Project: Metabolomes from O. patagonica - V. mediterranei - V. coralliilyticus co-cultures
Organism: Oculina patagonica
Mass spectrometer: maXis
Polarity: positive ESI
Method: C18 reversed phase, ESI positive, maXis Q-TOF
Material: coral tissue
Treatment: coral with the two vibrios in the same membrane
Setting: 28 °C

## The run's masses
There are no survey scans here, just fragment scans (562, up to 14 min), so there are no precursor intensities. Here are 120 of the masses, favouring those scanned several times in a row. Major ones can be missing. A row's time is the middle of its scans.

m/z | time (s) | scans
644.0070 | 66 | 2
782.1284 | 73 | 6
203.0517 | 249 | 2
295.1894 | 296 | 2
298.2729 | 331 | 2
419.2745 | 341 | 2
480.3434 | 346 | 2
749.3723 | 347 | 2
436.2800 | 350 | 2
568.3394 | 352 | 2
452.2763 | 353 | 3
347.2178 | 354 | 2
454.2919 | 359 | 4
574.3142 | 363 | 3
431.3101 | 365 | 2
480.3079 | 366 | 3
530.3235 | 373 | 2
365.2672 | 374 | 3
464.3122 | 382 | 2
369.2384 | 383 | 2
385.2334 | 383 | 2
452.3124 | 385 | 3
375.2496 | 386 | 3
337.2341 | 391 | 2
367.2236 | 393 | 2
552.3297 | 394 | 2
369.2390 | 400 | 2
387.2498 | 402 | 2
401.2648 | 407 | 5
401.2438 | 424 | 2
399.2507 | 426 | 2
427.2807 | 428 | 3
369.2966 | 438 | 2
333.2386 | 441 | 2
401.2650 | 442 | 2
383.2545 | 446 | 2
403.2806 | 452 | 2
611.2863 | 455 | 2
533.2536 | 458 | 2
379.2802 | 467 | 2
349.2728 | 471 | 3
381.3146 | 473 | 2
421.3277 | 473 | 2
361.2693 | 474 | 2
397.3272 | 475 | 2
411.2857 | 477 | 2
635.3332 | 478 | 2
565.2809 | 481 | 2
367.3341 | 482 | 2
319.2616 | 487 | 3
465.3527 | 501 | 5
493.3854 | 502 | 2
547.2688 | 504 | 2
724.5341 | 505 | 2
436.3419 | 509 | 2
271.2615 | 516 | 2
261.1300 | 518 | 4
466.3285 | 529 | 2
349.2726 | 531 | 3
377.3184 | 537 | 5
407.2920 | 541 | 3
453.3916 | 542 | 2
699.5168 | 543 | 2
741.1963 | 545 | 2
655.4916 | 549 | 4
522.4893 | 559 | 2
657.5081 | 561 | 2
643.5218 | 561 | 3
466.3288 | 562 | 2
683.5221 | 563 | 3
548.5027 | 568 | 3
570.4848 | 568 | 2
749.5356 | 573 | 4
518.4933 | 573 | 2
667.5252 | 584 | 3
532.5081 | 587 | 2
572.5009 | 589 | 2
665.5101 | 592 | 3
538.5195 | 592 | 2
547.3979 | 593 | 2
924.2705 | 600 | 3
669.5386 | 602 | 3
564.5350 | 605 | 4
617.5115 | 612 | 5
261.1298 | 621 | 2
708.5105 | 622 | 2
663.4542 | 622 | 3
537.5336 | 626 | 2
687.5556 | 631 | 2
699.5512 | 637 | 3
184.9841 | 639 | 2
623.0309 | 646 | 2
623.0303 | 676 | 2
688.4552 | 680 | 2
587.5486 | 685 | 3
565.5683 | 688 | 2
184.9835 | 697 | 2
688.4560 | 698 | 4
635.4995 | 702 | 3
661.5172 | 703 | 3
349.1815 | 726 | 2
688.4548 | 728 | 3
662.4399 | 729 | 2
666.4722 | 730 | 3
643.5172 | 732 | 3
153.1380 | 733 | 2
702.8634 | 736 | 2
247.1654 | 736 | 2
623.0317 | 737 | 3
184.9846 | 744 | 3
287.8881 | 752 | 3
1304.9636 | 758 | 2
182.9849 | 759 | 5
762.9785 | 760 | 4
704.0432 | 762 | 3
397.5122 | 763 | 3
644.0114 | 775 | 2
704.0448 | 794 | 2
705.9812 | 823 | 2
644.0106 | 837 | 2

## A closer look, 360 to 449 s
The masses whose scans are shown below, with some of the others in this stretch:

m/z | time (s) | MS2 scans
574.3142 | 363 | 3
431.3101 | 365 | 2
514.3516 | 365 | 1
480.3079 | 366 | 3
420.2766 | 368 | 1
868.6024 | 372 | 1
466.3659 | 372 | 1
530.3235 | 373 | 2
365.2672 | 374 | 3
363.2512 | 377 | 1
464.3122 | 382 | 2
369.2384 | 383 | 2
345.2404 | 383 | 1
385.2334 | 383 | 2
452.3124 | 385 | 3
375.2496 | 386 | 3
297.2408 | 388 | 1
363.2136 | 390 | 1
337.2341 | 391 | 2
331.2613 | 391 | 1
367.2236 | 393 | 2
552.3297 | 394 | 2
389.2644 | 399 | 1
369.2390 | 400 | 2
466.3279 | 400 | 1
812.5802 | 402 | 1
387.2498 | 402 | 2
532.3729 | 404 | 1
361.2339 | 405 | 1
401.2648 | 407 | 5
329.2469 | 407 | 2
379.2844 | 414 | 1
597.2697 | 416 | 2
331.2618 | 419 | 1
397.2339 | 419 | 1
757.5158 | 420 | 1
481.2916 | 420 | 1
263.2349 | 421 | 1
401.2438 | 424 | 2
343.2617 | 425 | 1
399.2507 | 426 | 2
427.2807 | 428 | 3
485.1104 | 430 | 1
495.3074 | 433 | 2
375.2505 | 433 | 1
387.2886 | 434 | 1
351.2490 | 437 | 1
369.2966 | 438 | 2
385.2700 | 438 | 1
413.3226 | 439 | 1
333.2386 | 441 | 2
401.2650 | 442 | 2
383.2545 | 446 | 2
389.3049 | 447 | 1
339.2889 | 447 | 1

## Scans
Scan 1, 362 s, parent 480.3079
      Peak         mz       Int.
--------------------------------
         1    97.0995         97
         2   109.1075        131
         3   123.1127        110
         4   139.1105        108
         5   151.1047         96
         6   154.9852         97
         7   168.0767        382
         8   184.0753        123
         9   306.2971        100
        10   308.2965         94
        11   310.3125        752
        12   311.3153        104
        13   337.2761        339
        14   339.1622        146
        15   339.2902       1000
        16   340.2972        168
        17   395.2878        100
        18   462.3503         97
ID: Tentative composition C23H47NO7P+. Class: Glycerophospholipids.
Peak assignments: 139.1105 C9H15O+ | 184.0753 C12H10NO+ | 308.2965 C20H38NO+ loss of C3H9O6P | 310.3125 C20H40NO+ loss of C3H7O6P | 337.2761 C21H37O3+ | 339.2902 C21H39O3+ loss of C2H8NO4P

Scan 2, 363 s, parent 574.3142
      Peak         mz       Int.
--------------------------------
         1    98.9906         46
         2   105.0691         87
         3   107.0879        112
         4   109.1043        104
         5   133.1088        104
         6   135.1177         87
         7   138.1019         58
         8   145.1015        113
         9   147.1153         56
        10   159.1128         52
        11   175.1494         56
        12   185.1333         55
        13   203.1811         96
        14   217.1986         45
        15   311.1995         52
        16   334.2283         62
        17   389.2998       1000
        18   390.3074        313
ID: Probably LPS 22:4, C28H48NO9P, as [M+H]+.
Peak assignments: 105.0691 C8H9+ | 135.1177 C10H15+ | 145.1015 C11H13+ | 175.1494 C13H19+ | 185.1333 C14H17+ | 203.1811 C15H23+

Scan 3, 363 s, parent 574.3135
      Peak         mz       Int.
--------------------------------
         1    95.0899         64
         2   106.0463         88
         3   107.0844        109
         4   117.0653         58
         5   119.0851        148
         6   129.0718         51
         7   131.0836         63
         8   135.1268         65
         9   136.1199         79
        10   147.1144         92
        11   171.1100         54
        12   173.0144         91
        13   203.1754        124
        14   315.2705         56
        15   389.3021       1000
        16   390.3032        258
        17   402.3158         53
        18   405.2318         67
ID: Composition C28H49NO9P+; not identified further. Class: Glycerophospholipids.
Peak assignments: 107.0844 C8H11+ | 119.0851 C9H11+ | 315.2705 C22H35O+ | 389.3021 C25H41O3+ loss of C3H8NO6P | 402.3158 C22H45NO3P+ loss of C6H4O6

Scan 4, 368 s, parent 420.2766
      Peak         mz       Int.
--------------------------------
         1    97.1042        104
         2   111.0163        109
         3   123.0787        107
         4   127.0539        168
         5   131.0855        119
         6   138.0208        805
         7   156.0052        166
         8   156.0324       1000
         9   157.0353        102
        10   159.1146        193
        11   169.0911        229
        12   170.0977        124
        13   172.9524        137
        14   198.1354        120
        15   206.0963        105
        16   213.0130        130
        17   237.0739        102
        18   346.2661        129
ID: Tentative composition C21H42NO5S+.
Peak assignments: 127.0539 C10H7+ | 131.0855 C10H11+ | 138.0208 C3H8NO3S+ | 156.0324 C3H10NO4S+ | 170.0977 C12H12N+

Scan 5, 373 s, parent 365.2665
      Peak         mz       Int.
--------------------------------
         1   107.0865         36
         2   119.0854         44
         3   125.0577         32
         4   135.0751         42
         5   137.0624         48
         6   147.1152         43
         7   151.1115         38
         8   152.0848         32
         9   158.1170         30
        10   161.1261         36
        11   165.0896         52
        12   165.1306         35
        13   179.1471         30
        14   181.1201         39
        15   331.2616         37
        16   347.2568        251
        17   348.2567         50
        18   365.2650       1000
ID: Precursor loses H2O to 347.2568. Fragments with one fitting formula: 119.0854 C9H11+, 107.0865 C8H11+. Formula: undetermined. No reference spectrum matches.

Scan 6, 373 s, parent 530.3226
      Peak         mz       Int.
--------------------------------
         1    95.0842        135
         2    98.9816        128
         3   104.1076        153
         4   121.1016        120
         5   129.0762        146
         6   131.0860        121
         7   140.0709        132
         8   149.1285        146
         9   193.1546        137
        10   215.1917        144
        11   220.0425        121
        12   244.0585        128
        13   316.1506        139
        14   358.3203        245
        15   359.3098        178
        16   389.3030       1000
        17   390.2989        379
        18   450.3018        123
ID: LPE 22:4, C27H48NO7P, [M+H]+; lysophosphatidylethanolamine by its class-specific fragments.
Peak assignments: 121.1016 C9H13+ | 131.0860 C10H11+ | 140.0709 C7H10NO2+ | 244.0585 C6H15NO7P+ | 316.1506 C11H27NO7P+ | 389.3030 C25H41O3+ loss of C2H8NO4P | 390.2989 C24H40NO3+ loss of C3H9O4P | 450.3018 C22H45NO6P+ loss of C5H4O

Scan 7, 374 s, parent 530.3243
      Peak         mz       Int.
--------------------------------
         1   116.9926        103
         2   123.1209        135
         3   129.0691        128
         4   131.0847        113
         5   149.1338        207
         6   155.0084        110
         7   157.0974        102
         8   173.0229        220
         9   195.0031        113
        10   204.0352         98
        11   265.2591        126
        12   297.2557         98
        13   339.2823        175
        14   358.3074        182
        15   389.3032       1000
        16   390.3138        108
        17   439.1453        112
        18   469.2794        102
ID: LPE 22:4, C27H48NO7P, [M+H]+; lysophosphatidylethanolamine by its class-specific fragments. Double-bond position and branching are not determined.
Peak assignments: 129.0691 C10H9+ | 131.0847 C10H11+ | 149.1338 C11H17+ | 297.2557 C22H33+ | 389.3032 C25H41O3+ loss of C2H8NO4P | 390.3138 C21H45NO3P+ loss of C6H4O4

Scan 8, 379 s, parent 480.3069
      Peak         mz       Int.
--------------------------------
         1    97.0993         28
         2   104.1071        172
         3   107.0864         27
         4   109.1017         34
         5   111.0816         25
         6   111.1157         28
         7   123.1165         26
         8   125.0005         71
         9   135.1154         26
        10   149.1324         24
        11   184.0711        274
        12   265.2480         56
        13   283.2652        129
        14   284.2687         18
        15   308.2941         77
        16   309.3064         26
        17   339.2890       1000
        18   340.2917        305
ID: Composition C23H47NO7P+; not identified further. Class: Glycerophospholipids.
Peak assignments: 104.1071 C5H14NO+ | 125.0005 C2H6O4P+ | 283.2652 C18H35O2+ loss of C5H12NO5P | 308.2941 C20H38NO+ loss of C3H9O6P | 339.2890 C21H39O3+ loss of C2H8NO4P

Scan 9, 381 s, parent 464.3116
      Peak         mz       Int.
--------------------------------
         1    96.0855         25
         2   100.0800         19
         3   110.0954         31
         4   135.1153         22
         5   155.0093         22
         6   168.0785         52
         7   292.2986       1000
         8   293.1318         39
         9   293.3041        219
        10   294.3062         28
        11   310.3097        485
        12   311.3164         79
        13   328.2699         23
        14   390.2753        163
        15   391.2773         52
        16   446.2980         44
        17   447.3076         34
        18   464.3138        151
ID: Likely formula C23H46NO6P ([M+H]+, ion C23H47NO6P+). Class: Glycerophospholipids.
Peak assignments: 168.0785 C5H15NO3P+ | 292.2986 C20H38N+ loss of C3H9O6P | 310.3097 C20H40NO+ loss of C3H7O5P | 390.2753 C20H41NO4P+ loss of C3H6O2 | 464.3138 C23H47NO6P+ precursor
Possible structures for C23H46NO6P [M+H]+ (probability): 0.14 CCCCCC=CCC=CCCCCCCCCNCCOP(=O)(O)OCC(O)CO (in silico) | 0.86 something else

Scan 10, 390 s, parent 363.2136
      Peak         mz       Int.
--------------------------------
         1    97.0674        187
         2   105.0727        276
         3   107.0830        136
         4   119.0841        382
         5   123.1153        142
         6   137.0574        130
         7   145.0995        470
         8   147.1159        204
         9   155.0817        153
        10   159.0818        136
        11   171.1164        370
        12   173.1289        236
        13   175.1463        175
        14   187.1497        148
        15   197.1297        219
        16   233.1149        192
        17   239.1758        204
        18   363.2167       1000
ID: Tentative composition C21H31O5+. A better scan would help confirm this. Much of the strong signal is not assigned to this ion.

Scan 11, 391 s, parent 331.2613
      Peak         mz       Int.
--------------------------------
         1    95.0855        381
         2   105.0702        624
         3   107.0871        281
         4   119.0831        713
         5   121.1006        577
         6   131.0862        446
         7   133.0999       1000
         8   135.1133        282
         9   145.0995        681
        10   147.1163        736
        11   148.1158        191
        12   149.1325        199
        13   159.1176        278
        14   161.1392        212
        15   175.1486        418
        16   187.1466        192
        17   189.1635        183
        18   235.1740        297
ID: Fragments with one fitting formula: 159.1176 C12H15+, 149.1325 C11H17+, 131.0862 C10H11+, 105.0702 C8H9+, 95.0855 C7H11+. Formula: undetermined. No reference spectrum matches.

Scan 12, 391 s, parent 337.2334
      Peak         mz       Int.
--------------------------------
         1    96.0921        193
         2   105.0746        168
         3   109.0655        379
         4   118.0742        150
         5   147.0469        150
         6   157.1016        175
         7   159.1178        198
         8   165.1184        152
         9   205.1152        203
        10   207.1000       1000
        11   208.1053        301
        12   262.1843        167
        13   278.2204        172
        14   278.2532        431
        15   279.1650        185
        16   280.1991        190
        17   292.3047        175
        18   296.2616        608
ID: Fragments with one fitting formula: 159.1178 C12H15+. Formula: undetermined. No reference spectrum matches.

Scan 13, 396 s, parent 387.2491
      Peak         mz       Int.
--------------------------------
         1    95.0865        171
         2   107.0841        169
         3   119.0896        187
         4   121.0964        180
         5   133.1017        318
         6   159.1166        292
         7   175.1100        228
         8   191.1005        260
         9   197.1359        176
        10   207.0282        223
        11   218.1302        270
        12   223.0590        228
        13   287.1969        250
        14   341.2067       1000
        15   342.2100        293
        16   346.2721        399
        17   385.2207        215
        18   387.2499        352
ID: Tentative composition C22H36NaO4+. Much of the strong signal is not assigned to this ion.

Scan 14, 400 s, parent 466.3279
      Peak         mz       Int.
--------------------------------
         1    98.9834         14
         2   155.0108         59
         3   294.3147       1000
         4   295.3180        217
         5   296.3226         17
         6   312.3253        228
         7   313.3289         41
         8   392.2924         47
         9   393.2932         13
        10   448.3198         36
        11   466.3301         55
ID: Composition C23H49NO6P+; not identified further. Class: Glycerophospholipids.
Peak assignments: 155.0108 C3H8O5P+ | 294.3147 C20H40N+ loss of C3H9O6P | 312.3253 C20H42NO+ loss of C3H7O5P | 392.2924 C20H43NO4P+ loss of C3H6O2 | 466.3301 C23H49NO6P+ precursor

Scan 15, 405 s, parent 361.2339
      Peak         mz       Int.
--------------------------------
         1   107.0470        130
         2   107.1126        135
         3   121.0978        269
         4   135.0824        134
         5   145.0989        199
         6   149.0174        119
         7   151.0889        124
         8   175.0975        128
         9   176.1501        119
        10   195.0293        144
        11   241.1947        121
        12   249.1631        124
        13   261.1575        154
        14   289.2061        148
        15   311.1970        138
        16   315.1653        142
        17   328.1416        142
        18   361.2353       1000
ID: Tentative composition C22H33O4+. A better scan would help confirm this. Much of the strong signal is not assigned to this ion.

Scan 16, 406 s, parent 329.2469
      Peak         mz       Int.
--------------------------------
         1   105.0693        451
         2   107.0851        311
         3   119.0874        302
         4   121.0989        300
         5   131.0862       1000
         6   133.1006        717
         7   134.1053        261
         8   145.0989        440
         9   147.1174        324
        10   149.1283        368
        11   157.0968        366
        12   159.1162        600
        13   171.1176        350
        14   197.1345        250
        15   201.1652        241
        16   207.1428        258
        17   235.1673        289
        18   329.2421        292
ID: Composition C22H33O2+; not identified further.

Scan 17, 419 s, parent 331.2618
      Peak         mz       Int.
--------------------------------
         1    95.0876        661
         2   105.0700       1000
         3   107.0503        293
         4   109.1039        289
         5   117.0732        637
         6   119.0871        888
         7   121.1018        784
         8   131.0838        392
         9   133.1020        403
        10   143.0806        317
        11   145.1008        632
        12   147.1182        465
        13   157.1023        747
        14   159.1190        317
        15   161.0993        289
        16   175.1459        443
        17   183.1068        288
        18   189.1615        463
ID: Composition C22H35O2+; not identified further. Much of the strong signal is not assigned to this ion.

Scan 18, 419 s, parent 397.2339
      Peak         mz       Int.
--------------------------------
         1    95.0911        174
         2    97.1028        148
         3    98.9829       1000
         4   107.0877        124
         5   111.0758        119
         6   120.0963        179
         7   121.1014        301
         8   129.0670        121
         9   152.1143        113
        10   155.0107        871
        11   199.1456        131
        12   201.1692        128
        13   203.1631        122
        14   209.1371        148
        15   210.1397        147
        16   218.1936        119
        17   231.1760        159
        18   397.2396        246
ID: Tentative composition C18H38O7P+.
Peak assignments: 98.9829 H4O4P+ | 121.1014 C9H13+ | 155.0107 C3H8O5P+ | 203.1631 C11H23O3+ loss of C7H15O4P | 231.1760 C16H23O+ | 397.2396 C18H38O7P+ precursor

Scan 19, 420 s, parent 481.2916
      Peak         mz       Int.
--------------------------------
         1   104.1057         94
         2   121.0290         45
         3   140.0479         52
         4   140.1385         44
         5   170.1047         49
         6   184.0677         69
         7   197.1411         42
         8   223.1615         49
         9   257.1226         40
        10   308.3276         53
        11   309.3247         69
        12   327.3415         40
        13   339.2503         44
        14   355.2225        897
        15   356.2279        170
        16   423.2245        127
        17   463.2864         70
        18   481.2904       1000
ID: Fragments with one fitting formula: 104.1057 C5H14NO+. Candidate ion formulas, none certain: C25H41N2O7+ 0.08. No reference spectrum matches.

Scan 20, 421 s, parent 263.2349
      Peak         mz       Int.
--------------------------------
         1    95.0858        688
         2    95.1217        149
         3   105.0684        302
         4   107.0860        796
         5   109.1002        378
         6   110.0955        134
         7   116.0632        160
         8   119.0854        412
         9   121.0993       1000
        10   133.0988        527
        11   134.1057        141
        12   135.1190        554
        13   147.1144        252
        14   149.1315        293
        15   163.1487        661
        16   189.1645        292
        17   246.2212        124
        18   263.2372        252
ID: Tentative composition C18H31O+. Much of the strong signal is not assigned to this ion.

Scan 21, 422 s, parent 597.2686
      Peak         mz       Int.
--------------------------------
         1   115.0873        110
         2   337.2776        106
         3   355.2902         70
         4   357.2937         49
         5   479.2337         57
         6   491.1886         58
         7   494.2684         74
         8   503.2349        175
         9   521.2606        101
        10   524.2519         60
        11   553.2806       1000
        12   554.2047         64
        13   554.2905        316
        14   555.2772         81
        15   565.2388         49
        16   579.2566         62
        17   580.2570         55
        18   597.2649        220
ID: Tentative composition C31H42NaO10+.
Peak assignments: 553.2806 C30H42NaO8+ loss of CO2 | 565.2388 C30H38NaO9+ loss of CH4O | 579.2566 C31H40NaO9+ loss of H2O | 597.2649 C31H42NaO10+ precursor

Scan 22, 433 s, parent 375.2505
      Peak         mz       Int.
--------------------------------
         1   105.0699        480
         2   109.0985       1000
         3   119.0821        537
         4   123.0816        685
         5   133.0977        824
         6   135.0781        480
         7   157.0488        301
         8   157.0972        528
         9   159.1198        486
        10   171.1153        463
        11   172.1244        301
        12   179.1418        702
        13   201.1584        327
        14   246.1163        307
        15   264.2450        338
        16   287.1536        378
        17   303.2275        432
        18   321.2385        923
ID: Tentative composition C21H36NaO4+.
Peak assignments: 105.0699 C8H9+ | 123.0816 C8H11O+ | 135.0781 C7H12NaO+ | 157.0488 C7H9O4+ | 303.2275 C18H32NaO2+ loss of C3H4O2 | 321.2385 C18H34NaO3+ loss of C3H2O

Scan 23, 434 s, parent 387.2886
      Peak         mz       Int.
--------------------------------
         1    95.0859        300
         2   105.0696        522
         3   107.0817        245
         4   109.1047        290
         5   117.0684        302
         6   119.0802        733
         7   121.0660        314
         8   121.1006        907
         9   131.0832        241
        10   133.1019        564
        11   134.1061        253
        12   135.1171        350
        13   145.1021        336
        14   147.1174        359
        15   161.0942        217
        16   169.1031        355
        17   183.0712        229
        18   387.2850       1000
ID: Fragments with one fitting formula: 147.1174 C11H15+, 145.1021 C11H13+, 135.1171 C10H15+, 133.1019 C10H13+, 121.0660 C8H9O+, 119.0802 C4H11N2O2+, 95.0859 C7H11+. Formula: undetermined. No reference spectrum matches.

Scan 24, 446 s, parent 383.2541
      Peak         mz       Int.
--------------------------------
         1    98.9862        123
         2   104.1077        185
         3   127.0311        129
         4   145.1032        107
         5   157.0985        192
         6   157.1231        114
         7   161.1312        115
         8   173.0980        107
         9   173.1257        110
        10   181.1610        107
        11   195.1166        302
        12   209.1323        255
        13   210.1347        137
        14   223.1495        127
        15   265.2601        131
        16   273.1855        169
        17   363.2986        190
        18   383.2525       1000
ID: Composition C23H36NaO3+; not identified further. This ion alone may not settle the call.

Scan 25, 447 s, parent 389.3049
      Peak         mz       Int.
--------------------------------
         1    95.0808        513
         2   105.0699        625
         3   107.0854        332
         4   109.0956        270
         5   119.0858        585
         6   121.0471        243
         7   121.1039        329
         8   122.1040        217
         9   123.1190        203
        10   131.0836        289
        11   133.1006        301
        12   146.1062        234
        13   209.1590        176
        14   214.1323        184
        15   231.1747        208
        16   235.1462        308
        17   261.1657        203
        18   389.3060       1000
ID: Tentative composition C25H41O3+. Much of the strong signal is not assigned to this ion.

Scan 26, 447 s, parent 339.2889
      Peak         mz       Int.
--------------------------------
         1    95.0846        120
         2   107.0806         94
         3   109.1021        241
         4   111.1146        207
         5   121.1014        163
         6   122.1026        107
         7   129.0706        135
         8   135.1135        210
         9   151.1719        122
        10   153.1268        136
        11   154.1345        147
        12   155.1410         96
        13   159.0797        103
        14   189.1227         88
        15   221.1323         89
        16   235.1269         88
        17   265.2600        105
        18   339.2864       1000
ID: Fragments with one fitting formula: 129.0706 C10H9+, 121.1014 C9H13+, 109.1021 C8H13+, 107.0806 C3H11N2O2+. Formula: undetermined. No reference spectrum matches.

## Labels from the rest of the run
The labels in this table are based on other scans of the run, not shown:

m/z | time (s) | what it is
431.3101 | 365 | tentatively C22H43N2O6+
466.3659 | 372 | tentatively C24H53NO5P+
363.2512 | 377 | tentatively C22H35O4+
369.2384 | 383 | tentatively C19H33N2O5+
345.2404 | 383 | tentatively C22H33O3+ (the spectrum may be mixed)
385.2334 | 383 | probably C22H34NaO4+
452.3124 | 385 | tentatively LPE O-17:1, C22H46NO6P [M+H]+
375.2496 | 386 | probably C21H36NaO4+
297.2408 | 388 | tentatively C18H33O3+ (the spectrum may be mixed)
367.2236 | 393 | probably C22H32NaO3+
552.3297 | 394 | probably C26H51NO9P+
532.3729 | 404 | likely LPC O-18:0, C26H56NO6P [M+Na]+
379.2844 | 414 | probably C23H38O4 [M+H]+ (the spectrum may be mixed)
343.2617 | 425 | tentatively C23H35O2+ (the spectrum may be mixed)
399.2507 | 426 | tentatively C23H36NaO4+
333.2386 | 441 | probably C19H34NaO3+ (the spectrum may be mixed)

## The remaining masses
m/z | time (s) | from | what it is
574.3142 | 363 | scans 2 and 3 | likely LPS 22:4, C28H48NO9P [M+H]+
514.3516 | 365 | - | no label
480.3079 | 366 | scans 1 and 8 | tentatively C23H47NO7P+
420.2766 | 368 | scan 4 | tentatively C21H42NO5S+
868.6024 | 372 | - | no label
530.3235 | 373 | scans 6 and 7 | LPE 22:4, C27H48NO7P [M+H]+
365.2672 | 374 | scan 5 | no label
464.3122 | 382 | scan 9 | probably C23H46NO6P [M+H]+
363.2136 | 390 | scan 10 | tentatively C21H31O5+ (the spectrum may be mixed)
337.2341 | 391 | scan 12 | no label
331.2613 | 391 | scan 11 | no label
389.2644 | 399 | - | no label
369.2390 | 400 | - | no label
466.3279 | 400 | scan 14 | C23H49NO6P+
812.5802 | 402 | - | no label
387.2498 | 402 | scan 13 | tentatively C22H36NaO4+ (the spectrum may be mixed)
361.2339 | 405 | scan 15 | tentatively C22H33O4+ (the spectrum may be mixed)
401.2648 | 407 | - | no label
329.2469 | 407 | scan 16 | probably C22H33O2+
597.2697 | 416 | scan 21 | tentatively C31H42NaO10+
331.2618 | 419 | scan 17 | probably C22H35O2+ (the spectrum may be mixed)
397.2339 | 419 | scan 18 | tentatively C18H38O7P+
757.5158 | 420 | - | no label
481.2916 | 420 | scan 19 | no label
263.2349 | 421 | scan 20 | tentatively C18H31O+ (the spectrum may be mixed)
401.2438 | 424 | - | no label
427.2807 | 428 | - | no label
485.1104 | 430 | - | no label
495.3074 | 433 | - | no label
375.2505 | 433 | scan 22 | tentatively C21H36NaO4+
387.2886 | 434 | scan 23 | no label
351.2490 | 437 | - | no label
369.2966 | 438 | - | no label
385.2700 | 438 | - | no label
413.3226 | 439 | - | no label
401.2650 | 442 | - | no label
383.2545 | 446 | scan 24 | probably C23H36NaO3+
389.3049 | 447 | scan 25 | tentatively C25H41O3+ (the spectrum may be mixed)
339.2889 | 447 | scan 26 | no label